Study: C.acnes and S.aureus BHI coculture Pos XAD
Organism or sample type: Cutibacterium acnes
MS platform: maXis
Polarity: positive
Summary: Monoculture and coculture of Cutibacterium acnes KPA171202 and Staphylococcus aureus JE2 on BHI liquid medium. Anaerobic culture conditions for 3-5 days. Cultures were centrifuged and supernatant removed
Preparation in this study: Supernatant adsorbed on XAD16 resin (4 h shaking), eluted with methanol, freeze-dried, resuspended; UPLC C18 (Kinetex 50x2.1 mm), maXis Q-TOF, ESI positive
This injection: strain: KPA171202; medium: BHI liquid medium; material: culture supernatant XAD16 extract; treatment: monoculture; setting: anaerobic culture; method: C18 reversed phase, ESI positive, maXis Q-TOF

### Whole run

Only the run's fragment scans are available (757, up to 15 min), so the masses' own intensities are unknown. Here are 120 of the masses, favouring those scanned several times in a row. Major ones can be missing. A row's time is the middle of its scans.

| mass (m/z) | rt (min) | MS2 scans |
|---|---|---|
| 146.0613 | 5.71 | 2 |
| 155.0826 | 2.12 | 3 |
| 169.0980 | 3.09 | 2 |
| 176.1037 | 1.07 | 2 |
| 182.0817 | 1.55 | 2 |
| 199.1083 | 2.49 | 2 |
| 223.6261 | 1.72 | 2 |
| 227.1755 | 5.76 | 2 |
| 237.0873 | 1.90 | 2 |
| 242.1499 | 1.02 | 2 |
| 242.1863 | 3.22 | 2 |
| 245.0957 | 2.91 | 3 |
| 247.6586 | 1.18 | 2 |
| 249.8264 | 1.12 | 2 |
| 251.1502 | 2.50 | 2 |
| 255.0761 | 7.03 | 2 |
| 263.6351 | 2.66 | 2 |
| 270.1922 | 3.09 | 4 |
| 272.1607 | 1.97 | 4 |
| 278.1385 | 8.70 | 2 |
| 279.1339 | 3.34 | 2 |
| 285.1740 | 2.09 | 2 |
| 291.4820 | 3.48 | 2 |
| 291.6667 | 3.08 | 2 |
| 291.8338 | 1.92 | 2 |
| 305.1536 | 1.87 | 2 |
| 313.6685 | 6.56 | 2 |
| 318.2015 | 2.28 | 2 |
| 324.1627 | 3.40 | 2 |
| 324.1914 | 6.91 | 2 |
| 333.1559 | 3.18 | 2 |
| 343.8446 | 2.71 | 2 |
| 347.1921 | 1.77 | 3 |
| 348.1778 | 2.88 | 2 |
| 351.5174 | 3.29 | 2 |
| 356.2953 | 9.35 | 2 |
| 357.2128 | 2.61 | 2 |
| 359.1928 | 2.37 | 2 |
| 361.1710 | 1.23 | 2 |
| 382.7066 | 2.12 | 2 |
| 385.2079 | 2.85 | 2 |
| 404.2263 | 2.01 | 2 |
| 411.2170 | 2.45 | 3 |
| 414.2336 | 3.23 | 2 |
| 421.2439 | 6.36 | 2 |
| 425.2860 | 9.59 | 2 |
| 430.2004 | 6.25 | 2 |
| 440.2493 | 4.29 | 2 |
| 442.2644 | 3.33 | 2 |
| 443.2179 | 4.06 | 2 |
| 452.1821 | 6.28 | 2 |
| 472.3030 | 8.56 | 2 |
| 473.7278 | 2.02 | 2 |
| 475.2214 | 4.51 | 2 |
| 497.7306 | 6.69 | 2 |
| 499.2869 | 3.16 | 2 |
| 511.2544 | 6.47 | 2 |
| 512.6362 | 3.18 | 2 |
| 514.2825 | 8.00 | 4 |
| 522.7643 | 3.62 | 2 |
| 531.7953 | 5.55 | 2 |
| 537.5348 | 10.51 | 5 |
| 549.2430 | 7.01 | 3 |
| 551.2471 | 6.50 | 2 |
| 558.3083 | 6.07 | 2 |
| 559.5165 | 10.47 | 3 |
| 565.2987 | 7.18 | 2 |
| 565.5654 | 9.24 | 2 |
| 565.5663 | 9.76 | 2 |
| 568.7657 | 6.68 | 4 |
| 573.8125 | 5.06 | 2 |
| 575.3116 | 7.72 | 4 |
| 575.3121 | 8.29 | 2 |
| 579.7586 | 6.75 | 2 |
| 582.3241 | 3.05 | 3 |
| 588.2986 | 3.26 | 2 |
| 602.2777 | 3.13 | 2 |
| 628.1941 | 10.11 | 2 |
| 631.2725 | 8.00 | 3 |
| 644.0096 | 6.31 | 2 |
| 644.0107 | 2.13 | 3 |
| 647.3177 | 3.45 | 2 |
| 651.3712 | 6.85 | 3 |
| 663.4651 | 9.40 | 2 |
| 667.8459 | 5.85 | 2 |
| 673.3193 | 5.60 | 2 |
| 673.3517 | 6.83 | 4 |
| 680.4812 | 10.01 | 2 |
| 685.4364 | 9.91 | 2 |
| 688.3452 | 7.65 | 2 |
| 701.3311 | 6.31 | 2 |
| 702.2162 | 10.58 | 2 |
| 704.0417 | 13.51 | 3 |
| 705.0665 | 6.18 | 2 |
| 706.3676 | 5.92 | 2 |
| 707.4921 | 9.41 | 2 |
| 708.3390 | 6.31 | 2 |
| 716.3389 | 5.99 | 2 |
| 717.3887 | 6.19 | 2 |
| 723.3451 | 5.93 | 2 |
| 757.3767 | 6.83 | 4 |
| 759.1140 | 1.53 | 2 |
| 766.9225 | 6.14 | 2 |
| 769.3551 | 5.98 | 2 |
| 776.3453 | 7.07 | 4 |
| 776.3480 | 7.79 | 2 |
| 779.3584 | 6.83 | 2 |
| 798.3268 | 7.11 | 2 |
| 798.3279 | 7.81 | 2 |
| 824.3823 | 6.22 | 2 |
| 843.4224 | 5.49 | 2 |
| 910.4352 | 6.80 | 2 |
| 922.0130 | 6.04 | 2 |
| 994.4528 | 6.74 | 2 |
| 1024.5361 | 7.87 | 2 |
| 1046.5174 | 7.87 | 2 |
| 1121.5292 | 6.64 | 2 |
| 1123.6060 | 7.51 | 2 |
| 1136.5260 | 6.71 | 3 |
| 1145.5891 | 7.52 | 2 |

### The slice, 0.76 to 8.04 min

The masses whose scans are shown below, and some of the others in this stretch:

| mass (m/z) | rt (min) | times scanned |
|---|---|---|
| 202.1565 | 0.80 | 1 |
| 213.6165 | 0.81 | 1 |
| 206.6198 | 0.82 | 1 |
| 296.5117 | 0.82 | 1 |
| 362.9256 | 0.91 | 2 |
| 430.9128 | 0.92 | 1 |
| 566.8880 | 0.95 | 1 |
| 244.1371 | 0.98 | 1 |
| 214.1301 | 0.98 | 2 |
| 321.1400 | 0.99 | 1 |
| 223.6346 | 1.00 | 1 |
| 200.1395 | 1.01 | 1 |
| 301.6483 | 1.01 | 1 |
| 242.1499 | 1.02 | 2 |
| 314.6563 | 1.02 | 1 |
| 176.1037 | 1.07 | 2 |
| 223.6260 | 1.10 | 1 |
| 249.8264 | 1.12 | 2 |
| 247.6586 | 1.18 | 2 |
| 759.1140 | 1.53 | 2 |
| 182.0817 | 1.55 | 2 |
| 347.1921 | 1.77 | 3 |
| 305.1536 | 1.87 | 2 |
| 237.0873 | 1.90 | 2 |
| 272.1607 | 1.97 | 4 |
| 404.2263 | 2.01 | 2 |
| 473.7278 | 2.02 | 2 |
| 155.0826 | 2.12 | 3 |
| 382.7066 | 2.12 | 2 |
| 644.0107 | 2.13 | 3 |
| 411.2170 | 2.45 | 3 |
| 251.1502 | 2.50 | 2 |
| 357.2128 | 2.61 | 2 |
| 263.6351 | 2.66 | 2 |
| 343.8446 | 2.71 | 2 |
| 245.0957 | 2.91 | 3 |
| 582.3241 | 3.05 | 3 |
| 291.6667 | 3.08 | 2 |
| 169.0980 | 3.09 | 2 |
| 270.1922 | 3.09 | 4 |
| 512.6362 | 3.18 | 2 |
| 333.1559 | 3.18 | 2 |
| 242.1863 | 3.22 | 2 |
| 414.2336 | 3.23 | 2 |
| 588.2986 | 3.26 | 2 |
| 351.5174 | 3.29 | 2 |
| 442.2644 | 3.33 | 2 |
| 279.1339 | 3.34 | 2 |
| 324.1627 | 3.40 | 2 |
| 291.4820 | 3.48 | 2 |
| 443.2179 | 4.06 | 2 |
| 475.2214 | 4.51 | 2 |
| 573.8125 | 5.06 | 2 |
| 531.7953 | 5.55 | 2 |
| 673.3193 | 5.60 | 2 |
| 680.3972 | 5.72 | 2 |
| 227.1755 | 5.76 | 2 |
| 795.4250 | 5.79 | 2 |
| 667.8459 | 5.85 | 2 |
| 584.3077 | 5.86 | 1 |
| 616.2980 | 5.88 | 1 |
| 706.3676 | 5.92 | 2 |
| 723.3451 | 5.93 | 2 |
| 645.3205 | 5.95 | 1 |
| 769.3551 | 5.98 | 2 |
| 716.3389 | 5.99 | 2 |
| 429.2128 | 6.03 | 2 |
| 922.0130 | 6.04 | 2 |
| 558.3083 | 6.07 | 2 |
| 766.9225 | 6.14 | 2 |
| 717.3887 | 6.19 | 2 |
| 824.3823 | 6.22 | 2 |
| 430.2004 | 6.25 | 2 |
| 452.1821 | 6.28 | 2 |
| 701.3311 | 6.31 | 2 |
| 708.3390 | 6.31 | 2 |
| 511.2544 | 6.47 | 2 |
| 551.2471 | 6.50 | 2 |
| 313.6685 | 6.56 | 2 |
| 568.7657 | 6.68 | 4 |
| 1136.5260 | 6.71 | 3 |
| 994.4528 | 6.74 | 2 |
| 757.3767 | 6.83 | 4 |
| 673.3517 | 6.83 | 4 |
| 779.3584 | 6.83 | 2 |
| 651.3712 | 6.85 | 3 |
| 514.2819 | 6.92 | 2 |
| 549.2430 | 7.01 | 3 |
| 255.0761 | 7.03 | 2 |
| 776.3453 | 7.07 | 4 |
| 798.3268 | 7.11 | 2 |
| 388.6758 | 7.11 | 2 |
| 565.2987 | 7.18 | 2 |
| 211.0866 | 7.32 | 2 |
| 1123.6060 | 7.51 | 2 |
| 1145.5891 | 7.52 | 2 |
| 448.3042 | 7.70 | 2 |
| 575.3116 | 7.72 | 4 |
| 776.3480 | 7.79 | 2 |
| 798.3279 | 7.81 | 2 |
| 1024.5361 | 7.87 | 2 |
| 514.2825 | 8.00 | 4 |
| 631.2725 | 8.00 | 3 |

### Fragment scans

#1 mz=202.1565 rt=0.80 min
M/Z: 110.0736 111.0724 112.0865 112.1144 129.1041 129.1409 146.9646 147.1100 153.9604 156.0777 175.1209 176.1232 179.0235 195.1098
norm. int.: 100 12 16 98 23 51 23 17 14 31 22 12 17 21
No confident match or formula.

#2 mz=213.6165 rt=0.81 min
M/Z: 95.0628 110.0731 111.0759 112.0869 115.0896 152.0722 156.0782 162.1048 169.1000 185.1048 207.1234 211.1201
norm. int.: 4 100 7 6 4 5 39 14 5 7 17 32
Unassigned.

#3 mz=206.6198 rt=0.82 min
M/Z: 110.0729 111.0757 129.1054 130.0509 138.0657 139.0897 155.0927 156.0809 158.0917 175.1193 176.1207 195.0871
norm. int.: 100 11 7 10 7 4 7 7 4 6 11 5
Not annotated.

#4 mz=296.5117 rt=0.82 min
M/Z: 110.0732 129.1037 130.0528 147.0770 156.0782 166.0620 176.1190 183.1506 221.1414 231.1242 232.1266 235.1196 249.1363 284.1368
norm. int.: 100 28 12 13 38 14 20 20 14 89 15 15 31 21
Not annotated.

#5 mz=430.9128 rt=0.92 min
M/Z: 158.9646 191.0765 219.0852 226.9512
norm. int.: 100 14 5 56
Likely salt cluster ion.

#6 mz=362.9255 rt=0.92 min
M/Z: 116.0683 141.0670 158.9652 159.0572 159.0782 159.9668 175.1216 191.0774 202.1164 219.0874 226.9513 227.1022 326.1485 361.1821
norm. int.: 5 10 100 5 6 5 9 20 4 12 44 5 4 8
Likely salt cluster ion.

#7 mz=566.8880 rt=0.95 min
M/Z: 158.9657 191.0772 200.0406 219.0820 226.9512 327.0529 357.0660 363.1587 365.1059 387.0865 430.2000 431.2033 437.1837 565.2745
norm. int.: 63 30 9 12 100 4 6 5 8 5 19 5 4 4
Likely salt cluster ion. This scan alone may not settle the call.

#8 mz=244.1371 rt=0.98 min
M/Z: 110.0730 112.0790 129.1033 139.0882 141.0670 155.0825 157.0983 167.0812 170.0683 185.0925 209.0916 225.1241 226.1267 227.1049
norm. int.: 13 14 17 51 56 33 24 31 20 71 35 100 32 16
Unassigned.

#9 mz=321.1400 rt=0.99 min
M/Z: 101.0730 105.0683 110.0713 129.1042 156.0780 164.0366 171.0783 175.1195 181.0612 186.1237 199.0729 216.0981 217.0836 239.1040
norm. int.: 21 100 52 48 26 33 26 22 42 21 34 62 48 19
Ion C11H21N4O7+, likely [M+H]+ of C11H20N4O7; structure open. Class: Polypeptides.
Ranked candidates for C11H20N4O7 [M+H]+: Ser-Gln-Ser, NC(=O)CCC(NC(=O)C(N)CO)C(=O)NC(CO)C(=O)O: 0.35 | not listed: 0.65
Annotated peaks: 110.0713 C5H8N3+ | 156.0780 C6H10N3O2+ | 171.0783 C7H11N2O3+ | 175.1195 C6H15N4O2+ | 181.0612 C8H9N2O3+ | 186.1237 C8H16N3O2+ | 199.0729 C8H11N2O4+ | 216.0981 C8H14N3O4+ | 217.0836 C8H13N2O5+

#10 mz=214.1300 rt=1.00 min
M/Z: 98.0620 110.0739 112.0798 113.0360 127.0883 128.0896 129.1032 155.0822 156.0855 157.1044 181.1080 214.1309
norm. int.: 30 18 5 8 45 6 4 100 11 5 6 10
Ion formula probably C8H16N5O2+. The call may need more than this one scan.
Ranked candidates for C8H15N5O2 [M+H]+: 2-[3-[(2S)-3,6-dioxopiperazin-2-yl]propyl]guanidine, NC(N)=NCCCC1NC(=O)CNC1=O: 0.30 | not listed: 0.70
Annotated peaks: 113.0360 C4H5N2O2+ | 129.1032 C6H13N2O+ (C2H3N3O lost) | 155.0822 C7H11N2O2+ (CH5N3 lost) | 214.1309 precursor

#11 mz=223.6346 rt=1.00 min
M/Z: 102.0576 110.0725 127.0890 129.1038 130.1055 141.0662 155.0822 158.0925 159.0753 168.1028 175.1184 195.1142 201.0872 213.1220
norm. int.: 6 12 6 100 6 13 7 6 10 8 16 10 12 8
Not annotated.

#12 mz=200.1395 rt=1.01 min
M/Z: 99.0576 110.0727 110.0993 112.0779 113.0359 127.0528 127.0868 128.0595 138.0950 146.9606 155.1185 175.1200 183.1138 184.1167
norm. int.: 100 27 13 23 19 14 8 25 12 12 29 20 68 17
Ion formula probably C9H18N3O2+. The call may need more than this one scan. Some main peaks are unassigned, so the spectrum may be mixed.

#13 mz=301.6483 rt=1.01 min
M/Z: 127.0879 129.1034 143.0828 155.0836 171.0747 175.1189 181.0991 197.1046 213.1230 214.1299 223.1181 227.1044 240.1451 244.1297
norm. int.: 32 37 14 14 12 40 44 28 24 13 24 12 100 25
No annotation.

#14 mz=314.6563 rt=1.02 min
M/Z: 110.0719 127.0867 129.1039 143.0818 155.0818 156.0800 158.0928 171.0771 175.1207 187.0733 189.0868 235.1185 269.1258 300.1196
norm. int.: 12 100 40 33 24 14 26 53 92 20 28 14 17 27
Not annotated.

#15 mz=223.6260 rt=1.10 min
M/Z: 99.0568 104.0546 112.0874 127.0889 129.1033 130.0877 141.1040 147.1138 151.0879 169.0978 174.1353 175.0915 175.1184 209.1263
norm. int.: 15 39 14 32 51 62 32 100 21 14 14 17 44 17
No confident match or formula.

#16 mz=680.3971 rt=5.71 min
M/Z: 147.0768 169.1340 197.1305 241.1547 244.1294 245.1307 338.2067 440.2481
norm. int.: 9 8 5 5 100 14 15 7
Ion C32H54N7O9+, likely [M+H]+ of C32H53N7O9; structure open.
Annotated peaks: 147.0768 C5H11N2O3+ | 169.1340 C9H17N2O+ | 197.1305 C10H17N2O2+ | 241.1547 C12H21N2O3+ | 244.1294 C10H18N3O4+ | 440.2481 C15H34N7O8+

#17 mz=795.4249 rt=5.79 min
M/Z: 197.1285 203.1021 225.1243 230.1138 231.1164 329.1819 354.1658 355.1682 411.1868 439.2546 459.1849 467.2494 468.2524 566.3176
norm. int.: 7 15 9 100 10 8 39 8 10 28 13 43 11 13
Ion C36H59N8O12+, likely [M+H]+ of C36H58N8O12; structure open.
Ranked candidates for C36H58N8O12 [M+H]+: CCC(C)C(NC(=O)C(CCC(=O)O)NC(=O)C(CC(C)C)NC(=O)C1CCC(=O)N1)C(=O)NC(C(=O)N1CCCC1C(=O)NC(CC(N)=O)C(=O)O)C(C)C (in silico): 0.08 | CCC(C)C(NC(=O)C1CCC(=O)N1)C(=O)NC(CCC(=O)O)C(=O)NC(C(=O)NC(C(=O)N1CCCC1C(=O)NC(CC(N)=O)C(=O)O)C(C)C)C(C)CC (in silico): 0.03 | not listed: 0.89
Annotated peaks: 197.1285 C10H17N2O2+ | 225.1243 C11H17N2O3+ | 230.1138 C9H16N3O4+ | 459.1849 C17H27N6O9+

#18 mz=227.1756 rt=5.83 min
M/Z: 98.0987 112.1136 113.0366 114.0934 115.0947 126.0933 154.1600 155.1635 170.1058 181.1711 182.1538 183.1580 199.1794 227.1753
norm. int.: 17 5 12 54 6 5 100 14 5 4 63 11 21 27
Ion formula probably C12H23N2O2+. The call may need more than this one scan.
Annotated peaks: 154.1600 C10H20N+ (C2H3NO2 lost) | 181.1711 C11H21N2+ (CH2O2 lost) | 182.1538 C11H20NO+ (CH3NO lost) | 227.1753 precursor

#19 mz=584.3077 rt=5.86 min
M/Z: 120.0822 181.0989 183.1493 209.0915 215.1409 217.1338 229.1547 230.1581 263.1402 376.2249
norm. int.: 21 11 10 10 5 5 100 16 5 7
Ion C30H42N5O7+, likely [M+H]+ of C30H41N5O7; structure open.
Annotated peaks: 120.0822 C8H10N+ | 181.0989 C9H13N2O2+ | 183.1493 C10H19N2O+ | 215.1409 C10H19N2O3+ | 217.1338 C13H17N2O+ | 229.1547 C11H21N2O3+ | 263.1402 C14H19N2O3+ | 376.2249 C20H30N3O4+

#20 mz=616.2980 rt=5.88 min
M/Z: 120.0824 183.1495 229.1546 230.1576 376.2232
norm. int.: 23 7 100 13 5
Ion C30H42N5O9+, likely [M+H]+ of C30H41N5O9; structure open.
Ranked candidates for C30H41N5O9 [M+H]+: CCC(C)C(NC(=O)C1CCCN1C(=O)C(Cc1ccccc1)NC(=O)C(CCC(=O)O)NC(=O)C1CCC(=O)N1)C(=O)O (in silico): 0.07 | CC(C)CC(NC(=O)C1CCCN1C(=O)C(Cc1ccccc1)NC(=O)C(CCC(=O)O)NC(=O)C1CCC(=O)N1)C(=O)O (in silico): 0.04 | not listed: 0.89
Annotated peaks: 183.1495 C10H19N2O+ | 376.2232 C20H30N3O4+

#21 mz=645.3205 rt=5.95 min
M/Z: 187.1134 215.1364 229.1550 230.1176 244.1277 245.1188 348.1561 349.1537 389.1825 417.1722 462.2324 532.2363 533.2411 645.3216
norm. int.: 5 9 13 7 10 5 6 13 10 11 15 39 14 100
Ion C29H46N6NaO9+, likely [M+Na]+ of C29H46N6O9; structure open.
Annotated peaks: 187.1134 C13H15O+ | 229.1550 C11H21N2O3+ | 245.1188 C15H17O3+ | 645.3216 precursor

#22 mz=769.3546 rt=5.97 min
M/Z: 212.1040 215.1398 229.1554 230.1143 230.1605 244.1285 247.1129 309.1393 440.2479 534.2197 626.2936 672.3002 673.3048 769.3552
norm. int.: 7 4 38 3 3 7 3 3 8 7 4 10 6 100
Ion C39H50N6NaO9+, likely [M+Na]+ of C39H50N6O9; structure open. This ion alone may not settle the call.
Annotated peaks: 212.1040 C9H14N3O3+ | 215.1398 C10H19N2O3+ | 229.1554 C11H21N2O3+ | 230.1143 C9H16N3O4+ | 244.1285 C8H19N3NaO4+ | 672.3002 C34H43N5NaO8+ (C5H7NO lost) | 769.3552 precursor

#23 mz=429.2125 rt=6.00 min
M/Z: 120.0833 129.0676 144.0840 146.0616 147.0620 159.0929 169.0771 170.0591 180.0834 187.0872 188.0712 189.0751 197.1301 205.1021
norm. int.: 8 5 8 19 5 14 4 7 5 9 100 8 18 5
Ion C22H29N4O5+, likely [M+H]+ of C22H28N4O5; structure open.
Annotated peaks: 146.0616 C9H8NO+ | 159.0929 C10H11N2+ | 169.0771 C11H9N2+ | 187.0872 C11H11N2O+ | 188.0712 C11H10NO2+ | 197.1301 C10H17N2O2+ | 205.1021 C16H13+

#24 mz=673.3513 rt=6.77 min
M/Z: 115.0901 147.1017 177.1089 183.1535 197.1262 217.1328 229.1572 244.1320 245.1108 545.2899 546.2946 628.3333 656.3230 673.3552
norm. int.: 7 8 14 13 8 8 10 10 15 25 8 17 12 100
Ion C31H50N6NaO9+, likely [M+Na]+ of C31H50N6O9; structure open. This scan alone may not settle the call.
Annotated peaks: 147.1017 C7H15O3+ | 217.1328 C11H18N2NaO+ | 229.1572 C14H22NaO+ | 244.1320 C13H19NNaO2+ | 628.3333 C30H47N5NaO8+ (CH3NO lost) | 673.3552 precursor

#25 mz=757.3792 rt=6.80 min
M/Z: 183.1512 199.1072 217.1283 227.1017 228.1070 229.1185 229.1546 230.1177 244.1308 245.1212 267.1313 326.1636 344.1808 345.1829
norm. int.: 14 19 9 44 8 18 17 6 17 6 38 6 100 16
Ion formula probably C37H53N6O11+.
Annotated peaks: 199.1072 C7H13N5O2+• | 229.1185 C10H17N2O4+ | 229.1546 C11H21N2O3+ | 230.1177 C14H16NO2+ | 244.1308 C10H18N3O4+ | 267.1313 C8H19N4O6+ | 326.1636 C17H20N5O2+

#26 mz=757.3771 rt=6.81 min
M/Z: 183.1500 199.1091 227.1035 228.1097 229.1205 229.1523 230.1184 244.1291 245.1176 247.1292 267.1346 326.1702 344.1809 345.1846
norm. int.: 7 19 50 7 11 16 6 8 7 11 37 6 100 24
Ion formula probably C37H53N6O11+.
Annotated peaks: 183.1500 C10H19N2O+ | 199.1091 C9H15N2O3+ | 230.1184 C14H16NO2+ | 245.1176 C15H17O3+ | 247.1292 C10H19N2O5+ | 267.1346 C13H19N2O4+

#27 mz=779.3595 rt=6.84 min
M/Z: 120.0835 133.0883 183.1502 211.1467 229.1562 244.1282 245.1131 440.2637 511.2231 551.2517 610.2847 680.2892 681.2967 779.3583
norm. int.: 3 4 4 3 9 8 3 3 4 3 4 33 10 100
Ion formula probably C37H52N6NaO11+. This ion alone may not settle the call.
Annotated peaks: 183.1502 C10H19N2O+ | 244.1282 C8H19N3NaO4+ | 680.2892 C32H43N5NaO10+ (C5H9NO lost) | 779.3583 precursor

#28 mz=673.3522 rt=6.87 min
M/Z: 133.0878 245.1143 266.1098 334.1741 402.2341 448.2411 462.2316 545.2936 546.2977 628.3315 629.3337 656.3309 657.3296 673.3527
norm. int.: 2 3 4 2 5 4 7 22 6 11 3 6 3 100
Ion C31H50N6NaO9+, likely [M+Na]+ of C31H50N6O9; structure open.
Annotated peaks: 628.3315 C30H47N5NaO8+ (CH3NO lost) | 656.3309 C31H47N5NaO9+ (NH3 lost) | 673.3527 precursor

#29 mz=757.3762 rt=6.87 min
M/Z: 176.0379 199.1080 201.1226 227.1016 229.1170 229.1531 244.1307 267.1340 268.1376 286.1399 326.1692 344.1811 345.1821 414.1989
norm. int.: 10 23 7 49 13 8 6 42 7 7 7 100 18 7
Ion formula probably C37H53N6O11+.
Annotated peaks: 199.1080 C9H15N2O3+ | 229.1170 C8H15N5O3+• | 244.1307 C10H18N3O4+ | 267.1340 C13H19N2O4+ | 286.1399 C12H20N3O5+ | 326.1692 C10H24N5O7+

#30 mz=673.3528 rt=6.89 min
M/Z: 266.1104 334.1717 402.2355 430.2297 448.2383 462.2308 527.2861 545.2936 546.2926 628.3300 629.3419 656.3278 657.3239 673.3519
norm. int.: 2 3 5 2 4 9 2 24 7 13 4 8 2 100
Ion C31H50N6NaO9+, likely [M+Na]+ of C31H50N6O9; structure open.
Annotated peaks: 266.1104 C7H16N5O6+ | 462.2308 C28H32NO5+ | 629.3419 C30H48N5NaO8+• | 656.3278 C31H47N5NaO9+ (NH3 lost) | 657.3239 C30H46N6NaO9+ (CH4 lost) | 673.3519 precursor

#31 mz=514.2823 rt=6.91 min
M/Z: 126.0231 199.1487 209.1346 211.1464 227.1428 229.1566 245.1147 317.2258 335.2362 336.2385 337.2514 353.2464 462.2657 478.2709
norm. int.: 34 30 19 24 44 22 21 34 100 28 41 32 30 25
Ion formula C26H44NO7S+; adduct and structure open.

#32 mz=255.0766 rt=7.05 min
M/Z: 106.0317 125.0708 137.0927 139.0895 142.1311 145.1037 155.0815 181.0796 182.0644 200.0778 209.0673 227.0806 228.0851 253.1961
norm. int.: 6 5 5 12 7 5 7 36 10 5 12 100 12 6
Ion formula C14H11N2O3+; adduct and structure open. This scan alone may not settle the call.

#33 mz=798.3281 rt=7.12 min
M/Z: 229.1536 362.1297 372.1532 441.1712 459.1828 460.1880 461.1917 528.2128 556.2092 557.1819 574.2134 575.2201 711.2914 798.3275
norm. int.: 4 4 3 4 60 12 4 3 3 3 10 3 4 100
Ion C35H49N7NaO13+, likely [M+Na]+ of C35H49N7O13; structure open. Class: Polypeptides. This ion alone may not settle the call.
Annotated peaks: 229.1536 C9H22N2NaO3+ | 798.3275 precursor

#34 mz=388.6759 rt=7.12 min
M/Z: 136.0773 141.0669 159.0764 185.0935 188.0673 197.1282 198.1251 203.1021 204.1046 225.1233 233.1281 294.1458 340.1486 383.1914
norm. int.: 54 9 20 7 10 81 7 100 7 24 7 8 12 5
By mass alone: 159.0764 C6H11N2O3+, 136.0773 C8H10NO+.

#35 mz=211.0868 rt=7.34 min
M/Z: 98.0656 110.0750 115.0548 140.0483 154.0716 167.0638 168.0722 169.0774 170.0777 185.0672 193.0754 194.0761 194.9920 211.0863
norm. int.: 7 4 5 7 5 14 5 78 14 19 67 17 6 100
Ion formula C13H11N2O+; adduct and structure open. This scan alone may not settle the call.

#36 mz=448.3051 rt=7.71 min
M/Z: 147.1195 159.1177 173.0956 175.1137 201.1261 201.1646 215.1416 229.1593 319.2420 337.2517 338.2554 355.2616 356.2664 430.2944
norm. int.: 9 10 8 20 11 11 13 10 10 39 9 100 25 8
Ion formula probably C26H42NO5+. This ion alone may not settle the call.

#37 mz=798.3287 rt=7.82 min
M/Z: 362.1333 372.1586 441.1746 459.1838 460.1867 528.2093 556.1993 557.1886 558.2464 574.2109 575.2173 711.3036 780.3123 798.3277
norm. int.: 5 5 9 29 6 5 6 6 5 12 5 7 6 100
Ion C35H49N7NaO13+, likely [M+Na]+ of C35H49N7O13; structure open. This ion alone may not settle the call.

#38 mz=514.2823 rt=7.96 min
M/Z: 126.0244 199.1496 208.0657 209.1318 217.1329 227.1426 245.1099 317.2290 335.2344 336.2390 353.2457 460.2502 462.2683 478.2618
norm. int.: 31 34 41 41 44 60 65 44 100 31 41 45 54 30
Ion formula C26H44NO7S+; adduct and structure open.
Ranked candidates for C26H43NO7S [M+H]+: CC(CCC(=O)NCCS(=O)(=O)O)C1CCC2C3C(=CC(O)C12C)C1(C)CCC(O)CC1CC3O: 0.27 | CC(CCC(=O)NCCS(=O)(=O)O)C1CCC23C4C(CC(O)C12C)C1(C)CCC(O)CC1CC43O: 0.05 | not listed: 0.68
Annotated peaks: 199.1496 C15H19+ | 208.0657 C7H14NO4S+ | 227.1426 C16H19O+ | 317.2290 C24H29+ | 460.2502 C23H40O7S+• | 478.2618 C26H40NO5S+ (2 H2O lost)

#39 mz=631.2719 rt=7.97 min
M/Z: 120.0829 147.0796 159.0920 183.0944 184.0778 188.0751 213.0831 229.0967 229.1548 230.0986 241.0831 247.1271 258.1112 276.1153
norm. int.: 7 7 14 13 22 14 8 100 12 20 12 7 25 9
By mass alone: 159.0920 C10H11N2+.

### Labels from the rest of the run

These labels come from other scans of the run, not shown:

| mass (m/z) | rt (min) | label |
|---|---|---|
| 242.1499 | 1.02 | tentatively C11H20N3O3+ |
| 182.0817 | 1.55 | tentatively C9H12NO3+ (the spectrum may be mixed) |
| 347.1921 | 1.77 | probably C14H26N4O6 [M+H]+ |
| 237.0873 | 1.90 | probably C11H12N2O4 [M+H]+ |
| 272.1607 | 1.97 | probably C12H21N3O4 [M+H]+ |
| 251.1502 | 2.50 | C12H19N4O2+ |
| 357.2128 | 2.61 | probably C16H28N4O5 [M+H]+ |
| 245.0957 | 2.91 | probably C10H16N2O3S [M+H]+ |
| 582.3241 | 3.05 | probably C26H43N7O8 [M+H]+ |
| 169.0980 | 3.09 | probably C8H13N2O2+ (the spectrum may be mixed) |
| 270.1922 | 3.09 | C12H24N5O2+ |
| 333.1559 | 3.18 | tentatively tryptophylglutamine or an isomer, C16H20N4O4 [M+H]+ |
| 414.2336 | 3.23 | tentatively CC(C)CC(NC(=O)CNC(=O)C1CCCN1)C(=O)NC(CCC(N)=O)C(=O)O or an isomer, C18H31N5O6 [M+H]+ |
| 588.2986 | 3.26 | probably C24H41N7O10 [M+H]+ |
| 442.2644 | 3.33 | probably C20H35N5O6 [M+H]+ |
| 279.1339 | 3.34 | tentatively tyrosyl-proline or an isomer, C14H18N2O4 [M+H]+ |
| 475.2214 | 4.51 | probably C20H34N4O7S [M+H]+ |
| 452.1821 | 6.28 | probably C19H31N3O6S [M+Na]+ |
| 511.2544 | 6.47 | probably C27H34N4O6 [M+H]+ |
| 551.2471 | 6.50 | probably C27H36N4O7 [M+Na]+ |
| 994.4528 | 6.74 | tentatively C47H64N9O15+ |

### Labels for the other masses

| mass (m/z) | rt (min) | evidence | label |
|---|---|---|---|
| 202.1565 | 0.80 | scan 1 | unknown |
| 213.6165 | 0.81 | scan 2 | unknown |
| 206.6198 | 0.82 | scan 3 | unknown |
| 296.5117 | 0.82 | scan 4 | unknown |
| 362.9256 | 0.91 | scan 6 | probably a salt cluster ion |
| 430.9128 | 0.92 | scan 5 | probably a salt cluster ion |
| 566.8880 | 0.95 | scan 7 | probably a salt cluster ion |
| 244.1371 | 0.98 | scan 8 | unknown |
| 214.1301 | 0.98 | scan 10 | tentatively C8H16N5O2+ |
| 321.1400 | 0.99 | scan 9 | probably C11H20N4O7 [M+H]+ |
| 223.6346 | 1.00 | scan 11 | unknown |
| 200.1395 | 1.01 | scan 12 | tentatively C9H18N3O2+ (the spectrum may be mixed) |
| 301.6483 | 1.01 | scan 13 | unknown |
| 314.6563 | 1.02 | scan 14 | unknown |
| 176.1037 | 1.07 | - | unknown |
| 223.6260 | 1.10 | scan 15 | unknown |
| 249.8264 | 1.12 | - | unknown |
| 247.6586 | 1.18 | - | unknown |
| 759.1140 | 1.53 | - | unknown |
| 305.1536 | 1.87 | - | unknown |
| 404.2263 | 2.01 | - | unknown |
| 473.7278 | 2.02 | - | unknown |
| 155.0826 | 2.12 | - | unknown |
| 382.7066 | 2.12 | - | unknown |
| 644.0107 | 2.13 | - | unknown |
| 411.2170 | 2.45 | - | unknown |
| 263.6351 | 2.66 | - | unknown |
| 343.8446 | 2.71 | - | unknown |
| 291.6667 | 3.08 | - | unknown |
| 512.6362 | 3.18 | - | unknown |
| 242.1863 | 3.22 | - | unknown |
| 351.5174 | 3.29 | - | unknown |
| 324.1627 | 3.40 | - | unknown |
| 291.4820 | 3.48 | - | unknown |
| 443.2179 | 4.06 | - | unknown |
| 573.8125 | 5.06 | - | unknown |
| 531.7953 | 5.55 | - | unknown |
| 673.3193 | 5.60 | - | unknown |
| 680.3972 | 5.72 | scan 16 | probably C32H53N7O9 [M+H]+ |
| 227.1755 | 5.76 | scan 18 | tentatively C12H23N2O2+ |
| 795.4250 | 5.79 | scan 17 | probably C36H58N8O12 [M+H]+ |
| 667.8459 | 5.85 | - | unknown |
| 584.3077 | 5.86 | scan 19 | probably C30H41N5O7 [M+H]+ |
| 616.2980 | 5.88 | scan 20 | probably C30H41N5O9 [M+H]+ |
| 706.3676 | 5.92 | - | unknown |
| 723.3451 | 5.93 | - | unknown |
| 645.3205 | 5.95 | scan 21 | probably C29H46N6O9 [M+Na]+ |
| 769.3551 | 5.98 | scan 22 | probably C39H50N6O9 [M+Na]+ |
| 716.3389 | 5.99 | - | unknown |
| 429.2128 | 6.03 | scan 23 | probably C22H28N4O5 [M+H]+ |
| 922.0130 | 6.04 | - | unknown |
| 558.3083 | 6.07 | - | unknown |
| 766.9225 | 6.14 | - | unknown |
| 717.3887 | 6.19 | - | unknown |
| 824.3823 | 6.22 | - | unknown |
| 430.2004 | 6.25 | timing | probably [M+H]+ of the molecule that gives 452.1821 (C19H31N3O6S) |
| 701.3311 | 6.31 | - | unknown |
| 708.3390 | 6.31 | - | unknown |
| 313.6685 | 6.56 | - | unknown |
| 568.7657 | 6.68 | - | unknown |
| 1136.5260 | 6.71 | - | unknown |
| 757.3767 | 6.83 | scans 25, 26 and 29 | tentatively C37H53N6O11+ |
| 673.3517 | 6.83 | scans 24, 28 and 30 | probably C31H50N6O9 [M+Na]+ |
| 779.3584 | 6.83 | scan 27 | tentatively C37H52N6NaO11+ |
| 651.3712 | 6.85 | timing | probably [M+H]+ of the molecule that gives 673.3517 (C31H50N6O9) |
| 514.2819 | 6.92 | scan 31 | probably C26H44NO7S+ |
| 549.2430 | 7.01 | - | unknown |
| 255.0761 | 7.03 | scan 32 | probably C14H11N2O3+ |
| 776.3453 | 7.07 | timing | probably [M+H]+ of the molecule that gives 798.3268 (C35H49N7O13) |
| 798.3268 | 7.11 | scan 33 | probably C35H49N7O13 [M+Na]+ |
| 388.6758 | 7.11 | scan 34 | unknown |
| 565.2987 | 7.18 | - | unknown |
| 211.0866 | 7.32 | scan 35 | probably C13H11N2O+ |
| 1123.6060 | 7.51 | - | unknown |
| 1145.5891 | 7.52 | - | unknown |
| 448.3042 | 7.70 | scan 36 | tentatively C26H42NO5+ |
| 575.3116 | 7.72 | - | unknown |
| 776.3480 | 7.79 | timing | probably [M+H]+ of the molecule that gives 798.3279 (C35H49N7O13) |
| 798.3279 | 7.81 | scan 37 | probably C35H49N7O13 [M+Na]+ |
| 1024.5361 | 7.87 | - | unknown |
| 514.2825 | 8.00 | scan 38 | C26H44NO7S+ |
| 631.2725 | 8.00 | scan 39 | unknown |

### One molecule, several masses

- At 6.28 min, 2 masses probably come from one molecule, C19H31N3O6S: 452.1821 [M+Na]+ and 430.2004 [M+H]+.
- At 6.83 min, 2 masses probably come from one molecule, C31H50N6O9: 673.3517 [M+Na]+ and 651.3712 [M+H]+.
- At 7.11 min, 2 masses probably come from one molecule, C35H49N7O13: 798.3268 [M+Na]+ and 776.3453 [M+H]+.
- At 7.81 min, 2 masses probably come from one molecule, C35H49N7O13: 798.3279 [M+Na]+ and 776.3480 [M+H]+.